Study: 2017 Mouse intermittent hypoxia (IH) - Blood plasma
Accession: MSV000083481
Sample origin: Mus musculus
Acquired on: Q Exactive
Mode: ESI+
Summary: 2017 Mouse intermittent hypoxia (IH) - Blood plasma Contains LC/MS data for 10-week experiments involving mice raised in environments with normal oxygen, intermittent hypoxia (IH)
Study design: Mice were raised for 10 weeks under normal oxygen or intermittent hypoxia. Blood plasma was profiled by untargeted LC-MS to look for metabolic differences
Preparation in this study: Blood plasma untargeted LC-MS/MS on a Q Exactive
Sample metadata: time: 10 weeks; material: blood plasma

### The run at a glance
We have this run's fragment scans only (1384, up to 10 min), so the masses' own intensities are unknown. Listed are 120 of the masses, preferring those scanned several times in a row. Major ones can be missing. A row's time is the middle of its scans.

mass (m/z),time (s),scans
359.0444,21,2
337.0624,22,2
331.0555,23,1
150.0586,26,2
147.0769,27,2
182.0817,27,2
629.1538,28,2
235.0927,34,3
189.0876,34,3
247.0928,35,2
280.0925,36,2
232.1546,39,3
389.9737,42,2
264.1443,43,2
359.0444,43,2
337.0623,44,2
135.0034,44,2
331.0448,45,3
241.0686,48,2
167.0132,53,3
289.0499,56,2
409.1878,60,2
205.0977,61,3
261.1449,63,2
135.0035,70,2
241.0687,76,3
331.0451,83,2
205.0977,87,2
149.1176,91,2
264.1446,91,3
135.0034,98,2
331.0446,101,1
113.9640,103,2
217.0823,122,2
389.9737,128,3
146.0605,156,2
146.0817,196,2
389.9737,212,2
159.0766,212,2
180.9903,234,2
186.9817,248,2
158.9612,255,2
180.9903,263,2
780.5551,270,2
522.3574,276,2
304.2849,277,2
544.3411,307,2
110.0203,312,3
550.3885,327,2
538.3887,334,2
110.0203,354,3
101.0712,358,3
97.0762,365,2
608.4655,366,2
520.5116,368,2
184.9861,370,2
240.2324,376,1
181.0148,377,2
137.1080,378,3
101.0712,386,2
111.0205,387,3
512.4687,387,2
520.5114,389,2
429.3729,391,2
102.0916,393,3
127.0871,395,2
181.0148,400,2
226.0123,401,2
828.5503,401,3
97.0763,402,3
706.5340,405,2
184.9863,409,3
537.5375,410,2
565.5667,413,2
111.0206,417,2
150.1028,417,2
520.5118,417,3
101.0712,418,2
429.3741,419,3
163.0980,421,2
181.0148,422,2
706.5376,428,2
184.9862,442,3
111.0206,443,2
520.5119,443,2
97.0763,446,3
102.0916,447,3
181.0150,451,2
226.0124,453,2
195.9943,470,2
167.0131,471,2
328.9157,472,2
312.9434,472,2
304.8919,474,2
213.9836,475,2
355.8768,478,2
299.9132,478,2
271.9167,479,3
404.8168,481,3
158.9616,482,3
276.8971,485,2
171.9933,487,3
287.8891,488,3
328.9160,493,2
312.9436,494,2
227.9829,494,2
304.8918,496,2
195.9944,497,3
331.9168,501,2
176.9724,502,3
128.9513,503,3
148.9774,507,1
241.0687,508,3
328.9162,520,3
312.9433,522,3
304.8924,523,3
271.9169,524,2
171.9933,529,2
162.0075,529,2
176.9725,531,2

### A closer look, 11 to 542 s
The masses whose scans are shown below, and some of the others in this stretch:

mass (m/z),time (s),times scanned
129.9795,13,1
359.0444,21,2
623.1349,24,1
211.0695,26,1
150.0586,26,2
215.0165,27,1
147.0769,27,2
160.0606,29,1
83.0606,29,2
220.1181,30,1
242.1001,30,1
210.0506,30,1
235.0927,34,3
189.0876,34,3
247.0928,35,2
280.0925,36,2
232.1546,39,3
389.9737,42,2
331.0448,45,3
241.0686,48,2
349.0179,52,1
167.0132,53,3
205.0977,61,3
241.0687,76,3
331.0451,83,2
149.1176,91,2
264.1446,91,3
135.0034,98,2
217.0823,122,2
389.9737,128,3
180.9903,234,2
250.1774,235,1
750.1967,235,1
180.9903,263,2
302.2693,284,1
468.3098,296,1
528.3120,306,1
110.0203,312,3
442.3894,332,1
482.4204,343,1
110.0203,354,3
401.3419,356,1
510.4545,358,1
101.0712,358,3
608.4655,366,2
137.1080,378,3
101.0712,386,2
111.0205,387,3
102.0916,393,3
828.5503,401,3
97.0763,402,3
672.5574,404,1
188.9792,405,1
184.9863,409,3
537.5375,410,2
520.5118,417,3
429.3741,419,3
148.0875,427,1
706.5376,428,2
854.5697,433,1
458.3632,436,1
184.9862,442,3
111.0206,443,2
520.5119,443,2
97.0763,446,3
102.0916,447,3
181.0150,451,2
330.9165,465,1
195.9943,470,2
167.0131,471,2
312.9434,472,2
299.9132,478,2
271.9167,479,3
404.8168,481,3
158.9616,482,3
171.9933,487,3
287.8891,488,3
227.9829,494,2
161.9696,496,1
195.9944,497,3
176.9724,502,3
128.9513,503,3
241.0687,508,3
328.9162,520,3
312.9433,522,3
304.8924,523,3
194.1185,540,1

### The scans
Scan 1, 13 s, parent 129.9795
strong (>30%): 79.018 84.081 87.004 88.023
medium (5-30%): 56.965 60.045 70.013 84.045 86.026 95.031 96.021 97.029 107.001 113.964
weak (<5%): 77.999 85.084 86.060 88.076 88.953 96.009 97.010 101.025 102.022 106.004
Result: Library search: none. Formula: undetermined.

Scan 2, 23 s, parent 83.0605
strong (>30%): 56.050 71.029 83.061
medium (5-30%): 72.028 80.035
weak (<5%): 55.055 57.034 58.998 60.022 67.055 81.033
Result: Ion C4H7N2+, likely [M+H]+ of C4H6N2; structure open.

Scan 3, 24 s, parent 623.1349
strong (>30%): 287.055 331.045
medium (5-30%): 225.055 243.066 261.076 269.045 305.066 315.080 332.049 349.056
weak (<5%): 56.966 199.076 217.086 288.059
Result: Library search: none. Formula candidates: C38H23O9+, score 0.16.

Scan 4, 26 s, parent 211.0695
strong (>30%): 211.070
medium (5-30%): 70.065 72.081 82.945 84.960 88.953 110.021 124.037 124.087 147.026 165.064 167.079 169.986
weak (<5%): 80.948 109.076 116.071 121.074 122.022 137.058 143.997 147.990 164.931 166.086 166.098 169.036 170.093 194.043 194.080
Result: Ion C7H12N2NaO4+, likely [M+Na]+ of C7H12N2O4; structure open. A better scan would help confirm this. (p = 0.77).
Peak formulas, by exact mass:
- 211.070 = precursor
- 194.043 = C7H9NNaO4+ loss of NH3
- 167.079 = C6H12N2NaO2+ loss of CO2
- 165.064 = C6H10N2NaO2+ loss of CH2O2
- 137.058 = C6H10NaO2+ loss of CH2N2O2
- 124.037 = C4H7NNaO2+ loss of C3H5NO2
- 122.022 = C4H5NNaO2+ loss of C3H7NO2
- 121.074 = C5H10N2Na+ loss of C2H2O4
- 116.071 = C5H10NO2+ loss of C2H2NNaO2
- 110.021 = C3H5NNaO2+ loss of C4H7NO2
- 109.076 = C6H9N2+ loss of CH3NaO4
- 72.081 = C4H10N+ loss of C3H2NNaO4
- 70.065 = C4H8N+ loss of C3H4NNaO4
Possible structures for C7H12N2O4 [M+Na]+ (probability):
- Aceglutamide, CC(=O)NC(CCC(N)=O)C(=O)O (0.06)
- 2-amino-4-(5-oxo-1,2-oxazolidin-2-yl)butanoic acid, NC(CCN1CCC(=O)O1)C(=O)O (0.04)
- 5-aminopiperidine-2,5-dicarboxylic acid, NC1(C(=O)O)CCC(C(=O)O)NC1 (0.04)
- 4-amino-1-methylpyrrolidine-2,4-dicarboxylic acid, CN1CC(N)(C(=O)O)CC1C(=O)O (0.03)
- none of these (0.83)

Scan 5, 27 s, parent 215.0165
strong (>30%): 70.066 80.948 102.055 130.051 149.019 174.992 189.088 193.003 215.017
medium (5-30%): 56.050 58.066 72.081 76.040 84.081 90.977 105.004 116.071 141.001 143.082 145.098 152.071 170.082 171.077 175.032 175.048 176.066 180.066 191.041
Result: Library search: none. Formula: undetermined.

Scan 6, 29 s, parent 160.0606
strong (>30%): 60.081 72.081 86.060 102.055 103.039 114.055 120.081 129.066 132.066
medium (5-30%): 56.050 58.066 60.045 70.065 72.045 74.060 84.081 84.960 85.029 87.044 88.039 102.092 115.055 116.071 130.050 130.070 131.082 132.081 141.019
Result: Tentative composition C6H10NO4+. (p = 0.65).
Peak formulas, by exact mass:
- 132.066 = C5H10NO3+ loss of CO
- 130.050 = C5H8NO3+ loss of CH2O
- 116.071 = C5H10NO2+ loss of CO2
- 114.055 = C5H8NO2+ loss of CH2O2
- 103.039 = C4H7O3+ loss of C2H3NO
- 102.055 = C4H8NO2+ loss of C2H2O2
- 88.039 = C3H6NO2+ loss of C3H4O2
- 87.044 = C4H7O2+ loss of C2H3NO2
- 86.060 = C4H8NO+ loss of C2H2O3
- 85.029 = C4H5O2+ loss of C2H5NO2
- 74.060 = C3H8NO+ loss of C3H2O3
- 72.081 = C4H10N+ loss of C2O4
- 72.045 = C3H6NO+ loss of C3H4O3
- 70.065 = C4H8N+ loss of C2H2O4
- 60.081 = C3H10N+ loss of C3O4
- 60.045 = C2H6NO+ loss of C4H4O3
- 58.066 = C3H8N+ loss of C3H2O4
- 56.050 = C3H6N+ loss of C3H4O4
Possible structures for C6H11NO5 [M+H-H2O]+ (probability):
- N-(2-hydroxyethyl)iminodiacetic acid, O=C(O)CN(CCO)CC(=O)O (0.15)
- none of these (0.85)

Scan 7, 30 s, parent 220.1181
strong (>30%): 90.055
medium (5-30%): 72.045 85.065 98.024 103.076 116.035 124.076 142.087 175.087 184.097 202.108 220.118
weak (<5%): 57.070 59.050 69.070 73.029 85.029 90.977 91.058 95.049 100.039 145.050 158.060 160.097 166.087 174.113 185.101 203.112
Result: C9H17NO5, seen as [M+H]+. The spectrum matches pantothenic acid, N(CCC(=O)O)C(=O)C(O)C(C)(C)CO (MSI level 2).
Peak formulas, by exact mass:
- 220.118 = precursor
- 202.108 = C9H16NO4+ loss of H2O
- 184.097 = C9H14NO3+ loss of 2 H2O
- 174.113 = C8H16NO3+ loss of CH2O2
- 166.087 = C9H12NO2+ loss of 3 H2O
- 160.097 = C7H14NO3+ loss of C2H4O2
- 142.087 = C7H12NO2+ loss of C2H6O3
- 124.076 = C7H10NO+
- 116.035 = C4H6NO3+ loss of C5H12O2
- 103.076 = C5H11O2+ loss of C4H7NO3
- 100.039 = C4H6NO2+ loss of C5H12O3
- 98.024 = C4H4NO2+
- 95.049 = C6H7O+
- 90.055 = C3H8NO2+ loss of C6H10O3
- 85.065 = C5H9O+ loss of C4H9NO4
- 73.029 = C3H5O2+ loss of C6H13NO3
- 72.045 = C3H6NO+ loss of C6H12O4
- 69.070 = C5H9+ loss of C4H9NO5
- 59.050 = C3H7O+ loss of C6H11NO4
- 57.070 = C4H9+ loss of C5H9NO5

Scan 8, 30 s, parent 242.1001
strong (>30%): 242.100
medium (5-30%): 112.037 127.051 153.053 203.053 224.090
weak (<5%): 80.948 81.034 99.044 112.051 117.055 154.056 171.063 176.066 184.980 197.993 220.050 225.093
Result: Appears at about the same time as scan 7, and together they fit one molecule, C9H17NO5, as [M+H]+ there and [M+Na]+ here. [M+Na]+ of C9H17NO5, probably pantothenic acid, CC(C)(CO)C(O)C(=O)NCCC(=O)O. (p = 0.77). Class: Organooxygen compounds.
Peak formulas, by exact mass:
- 242.100 = precursor
- 224.090 = C9H15NNaO4+ loss of H2O
- 171.063 = C6H12NaO4+ loss of C3H5NO
- 153.053 = C6H10NaO3+ loss of C3H7NO2
- 117.055 = C5H9O3+ loss of C4H8NNaO2
- 112.037 = C3H7NNaO2+ loss of C6H10O3
- 99.044 = C5H7O2+ loss of C4H10NNaO3
- 81.034 = C5H5O+
Possible structures for C9H17NO5 [M+Na]+ (probability):
- pantothenic acid, CC(C)(CO)C(O)C(=O)NCCC(=O)O (0.77)
- CC(C)(CO)C(O)C(=O)OCCC(N)=O (0.03)
- none of these (0.20)

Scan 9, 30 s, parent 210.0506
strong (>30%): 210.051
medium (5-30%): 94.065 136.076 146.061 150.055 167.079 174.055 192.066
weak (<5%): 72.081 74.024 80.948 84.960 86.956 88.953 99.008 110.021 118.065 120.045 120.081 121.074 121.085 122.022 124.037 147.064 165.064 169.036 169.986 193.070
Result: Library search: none. Formula: undetermined. By mass alone: 99.008 C4H3O3+, 74.024 C2H4NO2+.

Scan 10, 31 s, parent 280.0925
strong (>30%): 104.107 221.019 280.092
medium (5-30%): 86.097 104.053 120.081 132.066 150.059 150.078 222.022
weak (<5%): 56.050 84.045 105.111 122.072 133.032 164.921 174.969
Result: Likely Glycero-3-phosphocholine, C[N+](C)(C)CCOP(=O)([O-])OCC(O)CO or a close isomer (C8H20NO6P, [M+Na]+). (p = 0.76).
Peak formulas, by exact mass:
- 280.092 = precursor
- 221.019 = C5H11NaO6P+ loss of C3H9N
- 132.066 = C5H10NO3+
- 120.081 = C8H10N+
- 104.107 = C5H14NO+ loss of C3H6NaO5P
- 86.097 = C5H12N+ loss of C3H8NaO6P
- 84.045 = C4H6NO+
Possible structures for C8H20NO6P [M+Na]+ (probability):
- Glycero-3-phosphocholine, C[N+](C)(C)CCOP(=O)([O-])OCC(O)CO (0.41)
- beta-glycerylphosphocholine, C[N+](C)(C)CCOP(=O)([O-])OC(CO)CO (0.05)
- none of these (0.54)

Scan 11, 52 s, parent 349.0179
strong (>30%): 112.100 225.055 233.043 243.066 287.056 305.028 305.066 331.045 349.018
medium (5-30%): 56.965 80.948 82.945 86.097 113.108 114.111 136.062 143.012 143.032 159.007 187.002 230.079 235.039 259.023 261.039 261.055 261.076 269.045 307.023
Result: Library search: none. Formula: undetermined. Mass differences fit CO2 to 305.028. By mass alone: 113.108 C6H13N2+, 86.097 C5H12N+.

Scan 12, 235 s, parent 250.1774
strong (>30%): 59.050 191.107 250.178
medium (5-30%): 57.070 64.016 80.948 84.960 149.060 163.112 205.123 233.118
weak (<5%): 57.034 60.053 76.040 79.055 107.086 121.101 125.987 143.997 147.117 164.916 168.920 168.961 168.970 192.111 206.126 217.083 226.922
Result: Tentative composition C13H25NNaO2+. This ion alone may not settle the call.

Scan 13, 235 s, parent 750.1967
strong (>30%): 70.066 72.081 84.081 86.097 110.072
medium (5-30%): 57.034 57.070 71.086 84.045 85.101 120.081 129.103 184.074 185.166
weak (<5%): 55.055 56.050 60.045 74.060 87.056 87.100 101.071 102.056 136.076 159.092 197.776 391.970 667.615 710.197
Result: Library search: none. Formula: undetermined. By mass alone: 129.103 C6H13N2O+, 120.081 C8H10N+, 86.097 C5H12N+, 85.101 C6H13+, 84.081 C5H10N+, 84.045 C4H6NO+, 72.081 C4H10N+, 71.086 C5H11+, 70.066 C4H8N+, 57.070 C4H9+, 57.034 C3H5O+.

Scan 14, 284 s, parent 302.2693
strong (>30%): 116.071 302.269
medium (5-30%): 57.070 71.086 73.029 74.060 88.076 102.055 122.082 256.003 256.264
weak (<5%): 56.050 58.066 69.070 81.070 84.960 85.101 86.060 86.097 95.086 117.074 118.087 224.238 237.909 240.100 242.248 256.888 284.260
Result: The ion is C17H36NO3+. (p = 0.98).
Peak formulas, by exact mass:
- 302.269 = precursor
- 256.264 = C16H34NO+ loss of CH2O2
- 122.082 = C4H12NO3+ loss of C13H24
- 118.087 = C5H12NO2+ loss of C12H24O
- 116.071 = C5H10NO2+ loss of C12H26O
- 102.055 = C4H8NO2+
- 88.076 = C4H10NO+
- 86.060 = C4H8NO+
- 85.101 = C6H13+
- 74.060 = C3H8NO+
- 73.029 = C3H5O2+
- 71.086 = C5H11+
- 58.066 = C3H8N+
- 57.070 = C4H9+
- 56.050 = C3H6N+

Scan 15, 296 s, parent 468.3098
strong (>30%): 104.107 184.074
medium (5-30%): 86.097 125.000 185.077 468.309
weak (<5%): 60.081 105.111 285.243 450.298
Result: Lipid: LPC 14:0 (C22H46NO7P, [M+H]+). The spectrum gives chain length, not branching or attachment site.
Peak formulas, by exact mass:
- 468.309 = precursor
- 450.298 = C22H45NO6P+ loss of H2O
- 184.074 = C5H15NO4P+
- 125.000 = C2H6O4P+
- 104.107 = C5H14NO+
- 86.097 = C5H12N+
- 60.081 = C3H10N+

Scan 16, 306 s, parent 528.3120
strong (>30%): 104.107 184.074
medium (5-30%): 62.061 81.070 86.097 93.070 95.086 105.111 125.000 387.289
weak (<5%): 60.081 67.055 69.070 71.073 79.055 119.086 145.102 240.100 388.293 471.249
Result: Precursor ion composition C27H47NO7P+; no structure assigned.
Peak formulas, by exact mass:
- 387.289 = C25H39O3+ loss of C2H8NO4P
- 184.074 = C5H15NO4P+
- 125.000 = C2H6O4P+
- 119.086 = C9H11+
- 104.107 = C5H14NO+
- 95.086 = C7H11+
- 93.070 = C7H9+
- 86.097 = C5H12N+
- 81.070 = C6H9+
- 79.055 = C6H7+
- 67.055 = C5H7+
- 62.061 = C2H8NO+

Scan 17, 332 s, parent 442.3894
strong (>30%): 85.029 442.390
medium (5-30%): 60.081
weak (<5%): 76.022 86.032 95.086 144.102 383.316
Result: Lipid: CAR 19:0 (C26H51NO4, [M+H]+). Branching and the place of the chain on the backbone are not determined.
Peak formulas, by exact mass:
- 442.390 = precursor
- 85.029 = C4H5O2+
- 60.081 = C3H10N+

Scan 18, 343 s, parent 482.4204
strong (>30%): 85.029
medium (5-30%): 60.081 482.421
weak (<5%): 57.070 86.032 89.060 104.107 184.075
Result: The ion is C29H56NO4+. (p = 1.00).
Peak formulas, by exact mass:
- 482.421 = precursor
- 85.029 = C4H5O2+
- 60.081 = C3H10N+

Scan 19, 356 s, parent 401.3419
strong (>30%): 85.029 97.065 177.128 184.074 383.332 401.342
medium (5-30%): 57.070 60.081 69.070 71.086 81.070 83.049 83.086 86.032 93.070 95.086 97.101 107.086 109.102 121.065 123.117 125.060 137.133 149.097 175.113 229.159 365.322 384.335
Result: [M+H]+ of C27H44O2. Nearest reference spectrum 7-alpha-hydroxy-4-cholesten-3-one, CC(C)CCCC(C)C1CCC2C3C(O)CC4=CC(=O)CCC4(C)C3CCC12C; the fit is partial, so an isomer is as likely.
Peak formulas, by exact mass:
- 401.342 = precursor
- 383.332 = C27H43O+ loss of H2O
- 365.322 = C27H41+ loss of 2 H2O
- 229.159 = C16H21O+ loss of C11H24O
- 177.128 = C12H17O+
- 175.113 = C12H15O+
- 149.097 = C10H13O+
- 137.133 = C10H17+
- 125.060 = C7H9O2+
- 123.117 = C9H15+
- 121.065 = C8H9O+
- 109.102 = C8H13+
- 107.086 = C8H11+
- 97.065 = C6H9O+
- 95.086 = C7H11+
- 93.070 = C7H9+
- 83.086 = C6H11+
- 81.070 = C6H9+
- 71.086 = C5H11+

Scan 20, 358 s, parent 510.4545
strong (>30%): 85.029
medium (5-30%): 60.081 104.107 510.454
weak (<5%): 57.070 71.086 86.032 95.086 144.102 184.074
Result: The ion is C31H60NO4+. (p = 0.98).
Peak formulas, by exact mass:
- 510.454 = precursor
- 104.107 = C5H14NO+
- 85.029 = C4H5O2+
- 60.081 = C3H10N+

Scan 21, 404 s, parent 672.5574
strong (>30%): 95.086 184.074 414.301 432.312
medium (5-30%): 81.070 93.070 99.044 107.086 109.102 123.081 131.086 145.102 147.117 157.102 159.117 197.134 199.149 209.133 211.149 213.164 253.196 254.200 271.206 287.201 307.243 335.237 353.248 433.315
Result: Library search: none. Formula candidates: C42H74NO5+, score 0.69. Assuming C42H74NO5+: assigned product ions: 432.312 C26H42NO4+, 414.301 C26H40NO3+, 353.248 C24H33O2+, 335.237 C24H31O+, 307.243 C23H31+, 287.201 C19H27O2+, 271.206 C19H27O+, 253.196 C19H25+, 213.164 C16H21+, 211.149 C16H19+, 209.133 C16H17+, 199.149 C15H19+, 197.134 C15H17+, 159.117 C12H15+, 157.102 C12H13+, 147.117 C11H15+, 145.102 C11H13+, 131.086 C10H11+, 123.081 C8H11O+, 109.102 C8H13+, 107.086 C8H11+, 99.044 C5H7O2+, 95.086 C7H11+, 93.070 C7H9+, 81.070 C6H9+.

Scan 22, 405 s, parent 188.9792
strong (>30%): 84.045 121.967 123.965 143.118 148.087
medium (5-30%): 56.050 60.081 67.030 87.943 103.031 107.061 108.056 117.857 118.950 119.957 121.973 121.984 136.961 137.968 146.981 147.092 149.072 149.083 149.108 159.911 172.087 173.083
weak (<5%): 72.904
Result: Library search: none. Formula: undetermined.

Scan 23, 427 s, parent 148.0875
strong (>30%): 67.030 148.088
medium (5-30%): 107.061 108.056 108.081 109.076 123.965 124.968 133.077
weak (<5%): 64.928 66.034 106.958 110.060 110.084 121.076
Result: The ion is C8H10N3+. (p = 0.92).
Peak formulas, by exact mass:
- 148.088 = precursor
- 109.076 = C6H9N2+ loss of C2HN
- 108.081 = C7H10N+ loss of CN2
- 108.056 = C5H6N3+ loss of C3H4
- 107.061 = C6H7N2+ loss of C2H3N
- 67.030 = C3H3N2+ loss of C5H7N

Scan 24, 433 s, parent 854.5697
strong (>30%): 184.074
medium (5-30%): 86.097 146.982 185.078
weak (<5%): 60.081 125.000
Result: [M+H]+ of PC 42:10, C50H80NO8P. (p = 0.97).
Peak formulas, by exact mass:
- 184.074 = C5H15NO4P+
- 125.000 = C2H6O4P+
- 86.097 = C5H12N+

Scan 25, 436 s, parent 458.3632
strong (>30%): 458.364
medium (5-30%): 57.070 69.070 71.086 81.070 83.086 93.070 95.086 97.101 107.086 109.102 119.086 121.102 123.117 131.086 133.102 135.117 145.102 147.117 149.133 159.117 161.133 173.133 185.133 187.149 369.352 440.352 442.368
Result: Level 3: related to the [M+H]+ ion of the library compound, CC(C)CCCC(C)C1CCC2C3CC=C4CC(NC(CO)C(=O)O)CCC4(C)C3CCC12C, with -CH4 (-16.0313 Da). Formula C29H47NO3, [M+H]+. The formula is firmer than the structure.
Peak formulas, by exact mass:
- 458.364 = precursor
- 369.352 = C27H45+ loss of C2H3NO3
- 187.149 = C14H19+
- 185.133 = C14H17+
- 173.133 = C13H17+
- 161.133 = C12H17+
- 159.117 = C12H15+
- 149.133 = C11H17+
- 147.117 = C11H15+
- 145.102 = C11H13+
- 135.117 = C10H15+
- 133.102 = C10H13+
- 131.086 = C10H11+
- 123.117 = C9H15+
- 121.102 = C9H13+
- 119.086 = C9H11+
- 109.102 = C8H13+
- 107.086 = C8H11+
- 97.101 = C7H13+
- 95.086 = C7H11+
- 93.070 = C7H9+
- 83.086 = C6H11+
- 81.070 = C6H9+
- 71.086 = C5H11+
- 69.070 = C5H9+

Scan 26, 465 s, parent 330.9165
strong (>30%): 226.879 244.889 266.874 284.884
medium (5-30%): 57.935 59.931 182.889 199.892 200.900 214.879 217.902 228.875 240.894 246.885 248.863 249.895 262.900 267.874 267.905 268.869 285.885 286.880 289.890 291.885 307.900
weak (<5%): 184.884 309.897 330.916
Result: Likely inorganic or metal-containing ion. (p = 0.80)

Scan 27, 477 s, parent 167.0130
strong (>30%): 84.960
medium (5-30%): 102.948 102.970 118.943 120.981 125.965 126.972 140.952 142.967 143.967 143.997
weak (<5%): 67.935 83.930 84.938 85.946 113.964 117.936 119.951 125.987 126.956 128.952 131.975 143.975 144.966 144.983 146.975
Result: Likely inorganic or metal-containing ion. (p = 0.80)

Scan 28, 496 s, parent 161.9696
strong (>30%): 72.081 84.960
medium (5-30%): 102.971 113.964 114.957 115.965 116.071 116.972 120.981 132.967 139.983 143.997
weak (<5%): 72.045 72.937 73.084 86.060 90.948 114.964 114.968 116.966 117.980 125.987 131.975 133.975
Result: Likely inorganic or metal-containing ion. (p = 0.80)

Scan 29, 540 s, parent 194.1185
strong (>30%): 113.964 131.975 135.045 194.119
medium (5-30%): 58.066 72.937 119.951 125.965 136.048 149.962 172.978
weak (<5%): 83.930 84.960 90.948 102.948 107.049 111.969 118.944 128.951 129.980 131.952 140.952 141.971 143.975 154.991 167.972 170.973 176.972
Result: Ion C11H16NO2+, likely [M+H]+ of C11H15NO2; structure open.

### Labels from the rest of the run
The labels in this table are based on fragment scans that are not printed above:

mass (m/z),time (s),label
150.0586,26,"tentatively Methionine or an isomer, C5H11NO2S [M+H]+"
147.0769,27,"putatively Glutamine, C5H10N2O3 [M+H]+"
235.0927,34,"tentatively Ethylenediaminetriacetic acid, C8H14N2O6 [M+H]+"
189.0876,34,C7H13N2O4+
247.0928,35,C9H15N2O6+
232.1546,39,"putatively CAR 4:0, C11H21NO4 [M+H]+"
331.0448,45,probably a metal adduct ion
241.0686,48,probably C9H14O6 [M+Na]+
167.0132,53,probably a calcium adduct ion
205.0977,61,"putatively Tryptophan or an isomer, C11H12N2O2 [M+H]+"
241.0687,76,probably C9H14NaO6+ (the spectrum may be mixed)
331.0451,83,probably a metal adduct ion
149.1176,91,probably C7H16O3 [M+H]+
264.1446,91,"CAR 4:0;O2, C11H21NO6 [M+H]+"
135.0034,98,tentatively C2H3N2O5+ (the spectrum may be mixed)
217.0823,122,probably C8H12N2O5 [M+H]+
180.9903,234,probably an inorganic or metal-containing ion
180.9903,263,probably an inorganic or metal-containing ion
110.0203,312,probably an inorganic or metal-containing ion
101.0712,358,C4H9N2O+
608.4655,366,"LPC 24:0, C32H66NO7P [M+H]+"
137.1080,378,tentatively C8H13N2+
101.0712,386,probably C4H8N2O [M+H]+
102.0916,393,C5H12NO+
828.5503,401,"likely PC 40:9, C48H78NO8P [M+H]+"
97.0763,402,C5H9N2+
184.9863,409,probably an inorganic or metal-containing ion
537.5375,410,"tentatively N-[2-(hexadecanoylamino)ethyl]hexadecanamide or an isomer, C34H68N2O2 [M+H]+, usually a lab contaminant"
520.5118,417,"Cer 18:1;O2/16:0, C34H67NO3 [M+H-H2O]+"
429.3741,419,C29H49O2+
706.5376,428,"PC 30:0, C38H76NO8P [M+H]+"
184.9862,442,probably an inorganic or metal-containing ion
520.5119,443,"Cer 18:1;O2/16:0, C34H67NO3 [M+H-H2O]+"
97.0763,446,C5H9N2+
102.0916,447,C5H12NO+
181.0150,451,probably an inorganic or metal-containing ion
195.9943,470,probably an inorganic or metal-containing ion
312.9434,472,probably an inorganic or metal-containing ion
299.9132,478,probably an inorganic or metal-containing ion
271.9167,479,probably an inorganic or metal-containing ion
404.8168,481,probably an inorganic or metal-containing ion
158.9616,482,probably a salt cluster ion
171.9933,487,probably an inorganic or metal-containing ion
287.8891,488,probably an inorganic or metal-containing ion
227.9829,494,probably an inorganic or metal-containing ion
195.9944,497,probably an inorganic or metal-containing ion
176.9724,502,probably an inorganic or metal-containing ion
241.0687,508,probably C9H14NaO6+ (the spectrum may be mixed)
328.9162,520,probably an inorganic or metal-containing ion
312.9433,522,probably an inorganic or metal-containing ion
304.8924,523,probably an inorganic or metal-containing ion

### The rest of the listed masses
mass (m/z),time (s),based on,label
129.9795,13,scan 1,unassigned
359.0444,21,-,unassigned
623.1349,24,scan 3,unassigned
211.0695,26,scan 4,probably C7H12N2O4 [M+Na]+
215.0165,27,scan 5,unassigned
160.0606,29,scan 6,tentatively C6H10NO4+
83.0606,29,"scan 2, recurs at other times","probably C4H6N2 [M+H]+ (perhaps background, or a peak's tail)"
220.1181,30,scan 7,"putatively pantothenic acid, C9H17NO5 [M+H]+"
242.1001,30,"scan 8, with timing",probably [M+Na]+ of the molecule that gives 220.1181 (putatively pantothenic acid)
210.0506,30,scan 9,unassigned
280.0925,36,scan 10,"likely Glycero-3-phosphocholine or an isomer, C8H20NO6P [M+Na]+"
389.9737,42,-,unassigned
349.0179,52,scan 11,unassigned
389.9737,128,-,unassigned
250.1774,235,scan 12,tentatively C13H25NNaO2+
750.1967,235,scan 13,unassigned
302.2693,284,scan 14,C17H36NO3+
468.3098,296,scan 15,"LPC 14:0, C22H46NO7P [M+H]+"
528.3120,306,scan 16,C27H47NO7P+
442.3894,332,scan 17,"CAR 19:0, C26H51NO4 [M+H]+"
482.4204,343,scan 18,C29H56NO4+
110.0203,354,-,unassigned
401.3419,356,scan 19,"tentatively 7-alpha-hydroxy-4-cholesten-3-one or an isomer, C27H44O2 [M+H]+"
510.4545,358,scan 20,C31H60NO4+
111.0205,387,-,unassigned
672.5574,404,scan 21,unassigned
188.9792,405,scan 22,unassigned
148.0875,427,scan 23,C8H10N3+
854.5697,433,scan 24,"PC 42:10, C50H80NO8P [M+H]+"
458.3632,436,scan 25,probably C29H47NO3 [M+H]+
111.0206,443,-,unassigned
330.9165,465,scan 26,probably an inorganic or metal-containing ion
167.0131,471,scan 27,probably an inorganic or metal-containing ion
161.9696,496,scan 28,probably an inorganic or metal-containing ion
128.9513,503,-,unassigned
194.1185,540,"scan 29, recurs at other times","probably C11H15NO2 [M+H]+ (perhaps background, or a peak's tail)"

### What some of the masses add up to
- At 30 s, 2 masses probably come from one molecule, putatively pantothenic acid (C9H17NO5): 220.1181 [M+H]+ and 242.1001 [M+Na]+.